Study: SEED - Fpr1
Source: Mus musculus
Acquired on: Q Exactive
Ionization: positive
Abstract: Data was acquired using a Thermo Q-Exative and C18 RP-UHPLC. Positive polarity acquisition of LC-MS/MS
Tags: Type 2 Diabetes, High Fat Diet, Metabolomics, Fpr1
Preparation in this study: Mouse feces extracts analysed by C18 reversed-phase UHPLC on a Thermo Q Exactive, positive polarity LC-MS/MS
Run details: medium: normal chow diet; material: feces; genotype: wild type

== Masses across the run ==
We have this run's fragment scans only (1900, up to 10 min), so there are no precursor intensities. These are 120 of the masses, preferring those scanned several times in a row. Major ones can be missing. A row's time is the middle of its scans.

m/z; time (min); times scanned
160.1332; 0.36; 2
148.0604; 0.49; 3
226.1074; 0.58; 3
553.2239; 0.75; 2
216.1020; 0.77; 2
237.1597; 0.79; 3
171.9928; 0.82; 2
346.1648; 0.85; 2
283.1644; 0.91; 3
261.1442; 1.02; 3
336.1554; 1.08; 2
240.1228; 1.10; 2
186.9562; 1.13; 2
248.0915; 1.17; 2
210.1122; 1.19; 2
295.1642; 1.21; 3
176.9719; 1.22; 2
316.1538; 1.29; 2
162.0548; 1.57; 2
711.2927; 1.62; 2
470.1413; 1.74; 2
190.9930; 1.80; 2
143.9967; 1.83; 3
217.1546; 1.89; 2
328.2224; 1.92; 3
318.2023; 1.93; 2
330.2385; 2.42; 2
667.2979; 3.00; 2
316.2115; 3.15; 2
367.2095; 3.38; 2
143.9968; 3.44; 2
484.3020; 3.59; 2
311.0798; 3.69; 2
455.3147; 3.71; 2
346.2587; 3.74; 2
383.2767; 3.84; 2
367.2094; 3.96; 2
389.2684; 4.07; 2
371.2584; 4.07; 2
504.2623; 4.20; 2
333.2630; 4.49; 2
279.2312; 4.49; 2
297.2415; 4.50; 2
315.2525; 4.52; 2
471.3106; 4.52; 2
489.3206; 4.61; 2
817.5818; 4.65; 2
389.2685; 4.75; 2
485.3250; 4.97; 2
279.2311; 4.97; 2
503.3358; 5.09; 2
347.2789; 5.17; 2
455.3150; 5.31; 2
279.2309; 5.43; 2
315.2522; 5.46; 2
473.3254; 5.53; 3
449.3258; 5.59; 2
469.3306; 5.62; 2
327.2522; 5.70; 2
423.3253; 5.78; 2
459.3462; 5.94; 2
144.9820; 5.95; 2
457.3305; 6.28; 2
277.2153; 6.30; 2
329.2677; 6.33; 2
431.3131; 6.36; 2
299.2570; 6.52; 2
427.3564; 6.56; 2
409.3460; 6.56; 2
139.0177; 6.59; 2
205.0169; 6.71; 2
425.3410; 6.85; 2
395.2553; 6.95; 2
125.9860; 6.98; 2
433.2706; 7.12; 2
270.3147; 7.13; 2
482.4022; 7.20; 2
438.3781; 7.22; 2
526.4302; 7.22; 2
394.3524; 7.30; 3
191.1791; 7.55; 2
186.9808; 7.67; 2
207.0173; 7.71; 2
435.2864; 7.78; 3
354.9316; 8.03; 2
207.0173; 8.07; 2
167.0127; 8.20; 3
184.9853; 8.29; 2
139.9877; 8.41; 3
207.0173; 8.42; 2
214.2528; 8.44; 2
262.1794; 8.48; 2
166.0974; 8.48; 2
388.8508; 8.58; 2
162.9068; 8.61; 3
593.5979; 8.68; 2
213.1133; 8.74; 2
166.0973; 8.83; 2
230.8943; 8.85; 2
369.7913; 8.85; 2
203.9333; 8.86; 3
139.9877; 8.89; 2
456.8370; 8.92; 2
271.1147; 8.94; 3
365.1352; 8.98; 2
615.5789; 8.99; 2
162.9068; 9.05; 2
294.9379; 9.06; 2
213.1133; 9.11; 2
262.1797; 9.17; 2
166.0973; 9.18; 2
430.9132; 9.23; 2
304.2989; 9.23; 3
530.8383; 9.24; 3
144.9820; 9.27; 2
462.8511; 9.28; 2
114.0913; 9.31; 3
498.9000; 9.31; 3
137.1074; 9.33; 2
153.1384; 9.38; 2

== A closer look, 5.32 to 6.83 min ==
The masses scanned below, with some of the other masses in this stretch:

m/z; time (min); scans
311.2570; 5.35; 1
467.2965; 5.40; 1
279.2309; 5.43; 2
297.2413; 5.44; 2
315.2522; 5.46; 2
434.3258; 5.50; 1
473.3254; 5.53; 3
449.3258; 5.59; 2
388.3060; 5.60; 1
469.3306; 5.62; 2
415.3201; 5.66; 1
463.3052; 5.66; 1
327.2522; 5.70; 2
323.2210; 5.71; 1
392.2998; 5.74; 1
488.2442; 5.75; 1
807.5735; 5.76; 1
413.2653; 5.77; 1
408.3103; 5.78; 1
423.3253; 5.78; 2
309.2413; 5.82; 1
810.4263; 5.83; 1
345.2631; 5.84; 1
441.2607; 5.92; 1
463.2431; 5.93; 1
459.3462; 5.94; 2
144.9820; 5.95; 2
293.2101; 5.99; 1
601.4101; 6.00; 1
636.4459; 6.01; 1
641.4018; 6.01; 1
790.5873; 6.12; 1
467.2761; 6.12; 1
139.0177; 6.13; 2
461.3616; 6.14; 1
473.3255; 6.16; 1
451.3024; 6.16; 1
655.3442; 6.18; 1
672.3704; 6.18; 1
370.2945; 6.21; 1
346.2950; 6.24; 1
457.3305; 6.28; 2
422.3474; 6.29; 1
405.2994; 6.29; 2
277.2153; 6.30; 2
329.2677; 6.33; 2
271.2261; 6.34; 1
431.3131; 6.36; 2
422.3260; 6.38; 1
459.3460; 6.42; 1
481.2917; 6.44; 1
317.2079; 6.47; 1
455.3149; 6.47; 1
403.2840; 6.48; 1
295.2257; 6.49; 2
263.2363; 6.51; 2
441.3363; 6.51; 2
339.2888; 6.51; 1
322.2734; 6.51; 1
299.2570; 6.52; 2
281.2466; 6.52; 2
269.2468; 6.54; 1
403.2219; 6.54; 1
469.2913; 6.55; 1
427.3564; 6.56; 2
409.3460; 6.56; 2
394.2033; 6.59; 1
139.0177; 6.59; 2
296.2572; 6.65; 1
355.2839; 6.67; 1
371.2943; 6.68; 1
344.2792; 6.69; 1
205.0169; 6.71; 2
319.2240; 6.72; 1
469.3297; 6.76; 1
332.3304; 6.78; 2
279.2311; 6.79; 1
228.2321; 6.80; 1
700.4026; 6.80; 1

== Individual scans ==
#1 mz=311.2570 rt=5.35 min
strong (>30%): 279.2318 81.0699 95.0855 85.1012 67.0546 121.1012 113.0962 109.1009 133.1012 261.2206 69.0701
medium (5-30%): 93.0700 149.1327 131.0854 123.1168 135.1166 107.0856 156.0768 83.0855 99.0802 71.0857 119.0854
Likely the lipid FA 18:2;O methyl ester (C19H34O3, [M+H]+).

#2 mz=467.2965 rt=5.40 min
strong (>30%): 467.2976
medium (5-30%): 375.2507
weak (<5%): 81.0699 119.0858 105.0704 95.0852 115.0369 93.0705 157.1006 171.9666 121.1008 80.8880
Candidate ion formulas, none certain: C24H44NaO7+ 0.25. Low-mass fragments fit 119.0858 C9H11+, 105.0704 C8H9+, 95.0852 C7H11+, 93.0705 C7H9+, 81.0699 C6H9+.

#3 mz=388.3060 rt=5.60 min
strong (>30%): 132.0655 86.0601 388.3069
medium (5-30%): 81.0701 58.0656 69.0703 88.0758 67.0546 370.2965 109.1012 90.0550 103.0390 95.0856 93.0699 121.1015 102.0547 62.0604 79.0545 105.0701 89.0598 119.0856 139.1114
Ion formula probably C21H42NO5+.

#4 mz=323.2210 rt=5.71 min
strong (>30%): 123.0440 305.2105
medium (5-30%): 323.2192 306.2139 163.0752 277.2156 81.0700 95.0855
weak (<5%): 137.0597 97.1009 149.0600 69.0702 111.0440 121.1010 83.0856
Ion formula C19H31O4+; adduct and structure open.

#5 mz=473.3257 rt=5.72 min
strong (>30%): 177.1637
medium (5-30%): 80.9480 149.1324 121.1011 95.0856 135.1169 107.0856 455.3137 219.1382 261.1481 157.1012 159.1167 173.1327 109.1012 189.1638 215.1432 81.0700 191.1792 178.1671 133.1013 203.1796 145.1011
Ion formula C29H45O5+; adduct and structure open.

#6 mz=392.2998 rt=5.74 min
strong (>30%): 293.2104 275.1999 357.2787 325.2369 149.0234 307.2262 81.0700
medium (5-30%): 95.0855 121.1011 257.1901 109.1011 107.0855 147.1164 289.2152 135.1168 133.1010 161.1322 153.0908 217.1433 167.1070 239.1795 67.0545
Ion C20H42NO6+, likely [M+NH4]+ of C20H38O6; structure open.
Chance of each structure for C20H38O6 [M+NH4]+:
Dimethyl (+/-)-phloionate, COC(=O)CCCCCCCC(O)C(O)CCCCCCCC(=O)OC, p=20%
none of these, p=80%

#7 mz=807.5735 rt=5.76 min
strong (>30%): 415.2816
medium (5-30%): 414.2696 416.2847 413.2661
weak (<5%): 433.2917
Ion formula C48H80NaO8+; adduct and structure open. Class: Steroids and steroid derivatives.

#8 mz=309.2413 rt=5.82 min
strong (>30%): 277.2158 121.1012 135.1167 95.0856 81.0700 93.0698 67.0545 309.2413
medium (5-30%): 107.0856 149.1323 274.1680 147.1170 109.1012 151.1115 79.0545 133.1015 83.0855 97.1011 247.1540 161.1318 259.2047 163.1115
Ion formula C19H33O3+; adduct and structure open.

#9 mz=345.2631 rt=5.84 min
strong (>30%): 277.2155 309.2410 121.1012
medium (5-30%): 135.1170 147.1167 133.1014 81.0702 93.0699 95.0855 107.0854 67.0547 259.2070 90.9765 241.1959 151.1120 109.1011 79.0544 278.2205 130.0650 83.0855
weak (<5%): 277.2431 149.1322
A weak lead: FA 18:1;O3 methyl ester, C19H36O5, [M+H]+.

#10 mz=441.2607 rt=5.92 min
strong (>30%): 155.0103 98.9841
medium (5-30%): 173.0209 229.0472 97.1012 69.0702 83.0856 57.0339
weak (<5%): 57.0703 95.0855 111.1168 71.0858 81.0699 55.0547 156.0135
A weak lead: LPG O-14:1, C20H41O8P, [M+H]+.

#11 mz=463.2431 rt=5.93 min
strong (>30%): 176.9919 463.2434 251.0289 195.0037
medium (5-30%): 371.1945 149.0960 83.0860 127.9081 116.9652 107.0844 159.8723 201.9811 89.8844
Comes out with scan 10, and together they fit one molecule, C20H41O8P, as [M+H]+ there and [M+Na]+ here. A weak lead: LPG O-14:1, C20H41O8P, [M+Na]+.

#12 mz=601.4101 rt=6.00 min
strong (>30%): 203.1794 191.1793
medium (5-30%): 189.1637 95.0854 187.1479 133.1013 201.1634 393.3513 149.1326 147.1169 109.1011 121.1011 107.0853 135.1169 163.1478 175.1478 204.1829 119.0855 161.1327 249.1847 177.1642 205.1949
Ion formula C36H57O7+; adduct and structure open. Class: Prenol lipids.
Chance of each structure:
CC1(C)CCC2(C(=O)OC3OC(CO)C(O)C(O)C3O)CCC3(C)C(=CCC4C5(C)CCC(O)C(C)(C)C5CCC43C)C2C1 as [M+H-H2O]+, p=26%
Vitalboside A, CC1(C)CCC2(C(=O)O)CCC3(C)C(=CCC4C5(C)CCC(OC6OC(CO)C(O)C(O)C6O)C(C)(C)C5CCC43C)C2C1 as [M+H-H2O]+, p=3%
CC1(C)CCC2(C(=O)O)C(O)CC3(C)C(=CCC4C5(C)CCC(OC(=O)CC(C)(C)C(=O)O)C(C)(C)C5CCC43C)C2C1 as [M+H]+, p=3%
none of these, p=68%

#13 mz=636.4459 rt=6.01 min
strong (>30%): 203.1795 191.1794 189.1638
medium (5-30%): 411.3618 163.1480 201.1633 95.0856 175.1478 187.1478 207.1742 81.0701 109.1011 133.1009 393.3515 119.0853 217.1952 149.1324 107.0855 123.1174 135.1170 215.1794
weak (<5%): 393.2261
C36H58O8, [M+NH4]+: CC1(C)CCC2(C(=O)OC3OC(CO)C(O)C(O)C3O)CCC3(C)C(=CCC4C5(C)CCC(O)C(C)(C)C5CCC43C)C2C1 or an isomer (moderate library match).

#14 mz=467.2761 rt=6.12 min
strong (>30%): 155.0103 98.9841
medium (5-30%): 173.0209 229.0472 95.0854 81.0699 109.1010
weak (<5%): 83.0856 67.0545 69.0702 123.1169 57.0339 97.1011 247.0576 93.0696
Ion formula C22H44O8P+; adduct and structure open.

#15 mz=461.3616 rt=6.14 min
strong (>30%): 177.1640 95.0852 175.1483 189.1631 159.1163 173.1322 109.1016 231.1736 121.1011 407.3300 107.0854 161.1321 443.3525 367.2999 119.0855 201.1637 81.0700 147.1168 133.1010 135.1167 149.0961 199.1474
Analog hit: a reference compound | CC(C(O)C=CC(C)(C)O)C1CCC2(C)C3C(=O)C=C4C(CCC(O)C4(C)C)C3(C)CCC12C | [M+H]+ | delta -12.0000 | -C. That gives C29H48O4 ([M+H]+). The formula is firmer than the structure.

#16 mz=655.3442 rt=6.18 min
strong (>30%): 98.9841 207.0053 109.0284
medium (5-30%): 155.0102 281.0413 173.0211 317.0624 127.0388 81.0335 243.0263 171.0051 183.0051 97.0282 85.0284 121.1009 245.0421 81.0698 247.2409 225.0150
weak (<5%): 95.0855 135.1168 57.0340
A weak lead: PI 21:1, C30H55O13P, [M+H]+.

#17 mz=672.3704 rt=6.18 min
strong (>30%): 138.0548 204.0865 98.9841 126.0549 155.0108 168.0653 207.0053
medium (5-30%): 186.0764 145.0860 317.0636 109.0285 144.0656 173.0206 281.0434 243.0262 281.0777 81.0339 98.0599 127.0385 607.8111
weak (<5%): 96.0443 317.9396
Appears at about the same time as scan 16, and the two masses fit one molecule, C30H55O13P, as [M+H]+ there and [M+NH4]+ here. From this scan alone: Candidate ion formulas, none certain: C30H59NO13P+ 0.11. Low-mass fragments fit 144.0656 C6H10NO3+, 81.0339 C5H5O+.

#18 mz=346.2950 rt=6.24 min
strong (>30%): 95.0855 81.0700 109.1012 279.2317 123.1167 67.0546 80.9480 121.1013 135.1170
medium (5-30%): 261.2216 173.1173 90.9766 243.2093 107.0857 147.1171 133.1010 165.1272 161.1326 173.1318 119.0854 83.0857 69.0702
Ion C19H40NO4+, likely [M+NH4]+ of C19H36O4; structure open.

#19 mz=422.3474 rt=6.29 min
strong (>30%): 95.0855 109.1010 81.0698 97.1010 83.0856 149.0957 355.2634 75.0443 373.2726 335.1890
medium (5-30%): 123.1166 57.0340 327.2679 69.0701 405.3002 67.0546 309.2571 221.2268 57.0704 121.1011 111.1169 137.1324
Ion C22H48NO6+, likely [M+NH4]+ of C22H44O6; structure open.

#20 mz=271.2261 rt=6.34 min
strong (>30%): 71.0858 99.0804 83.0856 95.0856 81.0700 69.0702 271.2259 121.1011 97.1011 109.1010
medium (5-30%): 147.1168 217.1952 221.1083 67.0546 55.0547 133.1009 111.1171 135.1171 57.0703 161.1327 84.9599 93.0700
Level 3: related to FA 18:2;O, with -C2H2 (-26.0157 Da). Likely C16H30O3, observed as [M+H]+. Most simply C2H2 fewer, position undetermined. The scaffold is a hypothesis.

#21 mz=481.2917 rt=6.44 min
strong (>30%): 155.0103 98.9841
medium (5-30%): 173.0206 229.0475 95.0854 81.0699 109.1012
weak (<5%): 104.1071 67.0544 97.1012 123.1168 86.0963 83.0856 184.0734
A weak lead: LPG O-17:2, C23H45O8P, [M+H]+.

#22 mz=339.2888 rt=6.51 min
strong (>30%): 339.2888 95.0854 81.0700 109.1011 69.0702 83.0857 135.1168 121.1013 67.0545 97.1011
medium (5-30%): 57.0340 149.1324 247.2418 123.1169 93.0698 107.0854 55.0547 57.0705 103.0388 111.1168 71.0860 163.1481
Ion formula C21H39O3+; adduct and structure open. Class: Glycerolipids.

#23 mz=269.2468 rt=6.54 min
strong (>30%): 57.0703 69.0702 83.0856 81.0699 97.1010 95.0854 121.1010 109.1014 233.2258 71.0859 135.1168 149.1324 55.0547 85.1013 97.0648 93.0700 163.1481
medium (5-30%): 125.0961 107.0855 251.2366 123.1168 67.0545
Ion formula C17H33O2+; adduct and structure open. Class: Fatty Acyls.
Chance of each structure for C17H34O3 [M+H-H2O]+:
methyl 7-hydroxyhexadecanoate, CCCCCCCCCC(O)CCCCCC(=O)OC, p=7%
methyl 10-hydroxyhexadecanoate, CCCCCCC(O)CCCCCCCCC(=O)OC, p=7%
methyl 8-hydroxyhexadecanoate, CCCCCCCCC(O)CCCCCCC(=O)OC, p=6%
methyl 6-hydroxyhexadecanoate, CCCCCCCCCCC(O)CCCCC(=O)OC, p=5%
methyl 9-hydroxyhexadecanoate, CCCCCCCC(O)CCCCCCCC(=O)OC, p=3%
none of these, p=72%

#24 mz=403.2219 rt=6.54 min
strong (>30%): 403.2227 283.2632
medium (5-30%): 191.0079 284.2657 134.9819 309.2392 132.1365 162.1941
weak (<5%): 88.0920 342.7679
Ion formula probably C18H37NaO6P+.

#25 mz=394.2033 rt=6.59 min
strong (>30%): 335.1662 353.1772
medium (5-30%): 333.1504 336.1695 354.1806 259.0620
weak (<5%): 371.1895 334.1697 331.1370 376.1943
Candidate ion formulas, none certain: C21H32NO4S+ 0.36.

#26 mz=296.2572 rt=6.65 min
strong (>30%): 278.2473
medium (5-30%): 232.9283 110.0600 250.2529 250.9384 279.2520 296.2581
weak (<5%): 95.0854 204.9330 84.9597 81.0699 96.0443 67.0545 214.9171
Ion formula C18H34NO2+; adduct and structure open.

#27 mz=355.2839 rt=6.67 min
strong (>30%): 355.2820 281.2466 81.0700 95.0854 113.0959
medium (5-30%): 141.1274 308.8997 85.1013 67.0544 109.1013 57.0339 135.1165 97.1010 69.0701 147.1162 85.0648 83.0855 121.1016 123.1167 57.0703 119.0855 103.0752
Ion formula C21H39O4+; adduct and structure open.

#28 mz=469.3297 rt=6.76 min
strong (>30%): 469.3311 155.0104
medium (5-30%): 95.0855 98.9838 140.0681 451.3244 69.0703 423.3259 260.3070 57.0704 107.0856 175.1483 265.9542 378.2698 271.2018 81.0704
Ion formula C30H45O4+; adduct and structure open. This scan alone may not settle the call.

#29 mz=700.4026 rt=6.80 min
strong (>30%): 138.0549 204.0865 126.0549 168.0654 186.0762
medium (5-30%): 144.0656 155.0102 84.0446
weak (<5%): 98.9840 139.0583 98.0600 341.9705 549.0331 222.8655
Candidate ion formulas, none certain: C32H63NO13P+ 0.23; C37H59NNaO10+ 0.14. Low-mass fragments fit 144.0656 C6H10NO3+, 84.0446 C4H6NO+.

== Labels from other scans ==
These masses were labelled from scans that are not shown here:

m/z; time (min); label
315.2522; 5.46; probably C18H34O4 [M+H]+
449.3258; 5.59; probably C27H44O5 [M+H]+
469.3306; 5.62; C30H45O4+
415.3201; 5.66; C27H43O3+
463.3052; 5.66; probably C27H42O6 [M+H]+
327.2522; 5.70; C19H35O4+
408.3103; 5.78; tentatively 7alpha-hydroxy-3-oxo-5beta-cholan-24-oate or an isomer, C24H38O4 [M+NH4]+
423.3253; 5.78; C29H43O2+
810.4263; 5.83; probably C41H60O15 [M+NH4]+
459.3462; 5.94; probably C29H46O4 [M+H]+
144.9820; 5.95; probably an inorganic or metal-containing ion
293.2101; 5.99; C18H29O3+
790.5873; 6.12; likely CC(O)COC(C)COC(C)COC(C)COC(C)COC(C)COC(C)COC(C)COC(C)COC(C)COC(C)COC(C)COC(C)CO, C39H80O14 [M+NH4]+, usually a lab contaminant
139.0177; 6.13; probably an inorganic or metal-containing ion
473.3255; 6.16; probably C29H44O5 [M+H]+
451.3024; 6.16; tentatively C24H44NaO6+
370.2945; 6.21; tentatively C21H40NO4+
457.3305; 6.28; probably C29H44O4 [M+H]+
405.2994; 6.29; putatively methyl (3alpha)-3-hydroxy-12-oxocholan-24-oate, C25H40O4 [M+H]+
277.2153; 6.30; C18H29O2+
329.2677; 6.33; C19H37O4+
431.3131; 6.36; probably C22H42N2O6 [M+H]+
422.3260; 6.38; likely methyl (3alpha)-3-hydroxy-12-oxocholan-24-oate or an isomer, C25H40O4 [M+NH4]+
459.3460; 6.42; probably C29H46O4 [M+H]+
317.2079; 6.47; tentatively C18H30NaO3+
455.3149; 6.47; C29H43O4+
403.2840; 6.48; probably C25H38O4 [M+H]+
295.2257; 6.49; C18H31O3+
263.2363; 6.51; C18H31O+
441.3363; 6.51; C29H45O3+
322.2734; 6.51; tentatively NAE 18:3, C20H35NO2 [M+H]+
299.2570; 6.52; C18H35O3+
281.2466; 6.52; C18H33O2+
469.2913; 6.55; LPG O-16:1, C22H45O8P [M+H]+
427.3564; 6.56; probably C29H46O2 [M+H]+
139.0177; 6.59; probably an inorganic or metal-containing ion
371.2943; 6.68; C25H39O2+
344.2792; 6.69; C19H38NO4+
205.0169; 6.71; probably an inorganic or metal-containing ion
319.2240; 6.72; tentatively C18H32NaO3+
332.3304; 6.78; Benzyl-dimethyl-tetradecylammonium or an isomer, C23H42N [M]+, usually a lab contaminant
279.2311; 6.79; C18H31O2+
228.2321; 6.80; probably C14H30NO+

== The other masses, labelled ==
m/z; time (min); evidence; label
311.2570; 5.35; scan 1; likely FA 18:2;O methyl ester, C19H34O3 [M+H]+
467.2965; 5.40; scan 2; unassigned
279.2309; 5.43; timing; probably [M+H-2H2O]+ of the molecule that gives 315.2522 (C18H34O4)
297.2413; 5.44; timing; probably [M+H-H2O]+ of the molecule that gives 315.2522 (C18H34O4)
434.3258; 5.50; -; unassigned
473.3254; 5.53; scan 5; C29H45O5+
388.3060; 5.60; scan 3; tentatively C21H42NO5+
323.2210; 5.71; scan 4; C19H31O4+
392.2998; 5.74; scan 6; probably C20H38O6 [M+NH4]+
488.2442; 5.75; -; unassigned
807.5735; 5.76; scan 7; C48H80NaO8+
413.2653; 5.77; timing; probably [M+Na]+ of the molecule that gives 408.3103 (tentatively 7alpha-hydroxy-3-oxo-5beta-cholan-24-oate or an isomer)
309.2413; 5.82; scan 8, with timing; probably [M+H-2H2O]+ of the molecule that gives 345.2631 (tentatively FA 18:1;O3 methyl ester)
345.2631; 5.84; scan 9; tentatively FA 18:1;O3 methyl ester, C19H36O5 [M+H]+
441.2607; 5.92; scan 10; tentatively LPG O-14:1, C20H41O8P [M+H]+
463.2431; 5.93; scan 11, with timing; probably [M+Na]+ of the molecule that gives 441.2607 (tentatively LPG O-14:1)
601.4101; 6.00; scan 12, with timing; probably [M+H-H2O]+ of the molecule that gives 636.4459 (C36H58O8)
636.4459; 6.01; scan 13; tentatively CC1(C)CCC2(C(=O)OC3OC(CO)C(O)C(O)C3O)CCC3(C)C(=CCC4C5(C)CCC(O)C(C)(C)C5CCC43C)C2C1 or an isomer, C36H58O8 [M+NH4]+
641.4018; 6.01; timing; probably [M+Na]+ of the molecule that gives 636.4459 (C36H58O8)
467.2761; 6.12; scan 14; C22H44O8P+
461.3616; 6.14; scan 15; probably C29H48O4 [M+H]+
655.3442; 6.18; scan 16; tentatively PI 21:1, C30H55O13P [M+H]+
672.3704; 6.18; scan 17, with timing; probably [M+NH4]+ of the molecule that gives 655.3442 (tentatively PI 21:1)
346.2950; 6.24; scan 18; probably C19H36O4 [M+NH4]+
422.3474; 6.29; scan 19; probably C22H44O6 [M+NH4]+
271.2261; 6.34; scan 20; probably C16H30O3 [M+H]+
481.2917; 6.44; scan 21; tentatively LPG O-17:2, C23H45O8P [M+H]+
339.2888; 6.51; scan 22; C21H39O3+
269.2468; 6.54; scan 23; C17H33O2+
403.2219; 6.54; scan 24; tentatively C18H37NaO6P+
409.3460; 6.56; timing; probably [M+H-H2O]+ of the molecule that gives 427.3564 (C29H46O2)
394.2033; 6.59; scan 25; unassigned
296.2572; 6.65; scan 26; C18H34NO2+
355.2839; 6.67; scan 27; C21H39O4+
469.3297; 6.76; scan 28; probably C30H45O4+
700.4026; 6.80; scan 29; unassigned

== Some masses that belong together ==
- At 5.46 min, 3 masses probably come from one molecule, C18H34O4: 315.2522 [M+H]+, 297.2413 [M+H-H2O]+ and 279.2309 [M+H-2H2O]+.
- At 5.78 min, 2 masses probably come from one molecule, tentatively 7alpha-hydroxy-3-oxo-5beta-cholan-24-oate or an isomer (C24H38O4): 408.3103 [M+NH4]+ and 413.2653 [M+Na]+.
- At 5.84 min, 2 masses probably come from one molecule, tentatively FA 18:1;O3 methyl ester (C19H36O5): 345.2631 [M+H]+ and 309.2413 [M+H-2H2O]+.
- At 5.92 min, 2 masses probably come from one molecule, tentatively LPG O-14:1 (C20H41O8P): 441.2607 [M+H]+ and 463.2431 [M+Na]+.
- At 6.01 min, 3 masses probably come from one molecule, tentatively CC1(C)CCC2(C(=O)OC3OC(CO)C(O)C(O)C3O)CCC3(C)C(=CCC4C5(C)CCC(O)C(C)(C)C5CCC43C)C2C1 or an isomer (C36H58O8): 636.4459 [M+NH4]+, 641.4018 [M+Na]+ and 601.4101 [M+H-H2O]+.
- At 6.18 min, 2 masses probably come from one molecule, tentatively PI 21:1 (C30H55O13P): 655.3442 [M+H]+ and 672.3704 [M+NH4]+.
- At 6.56 min, 2 masses probably come from one molecule, C29H46O2: 427.3564 [M+H]+ and 409.3460 [M+H-H2O]+.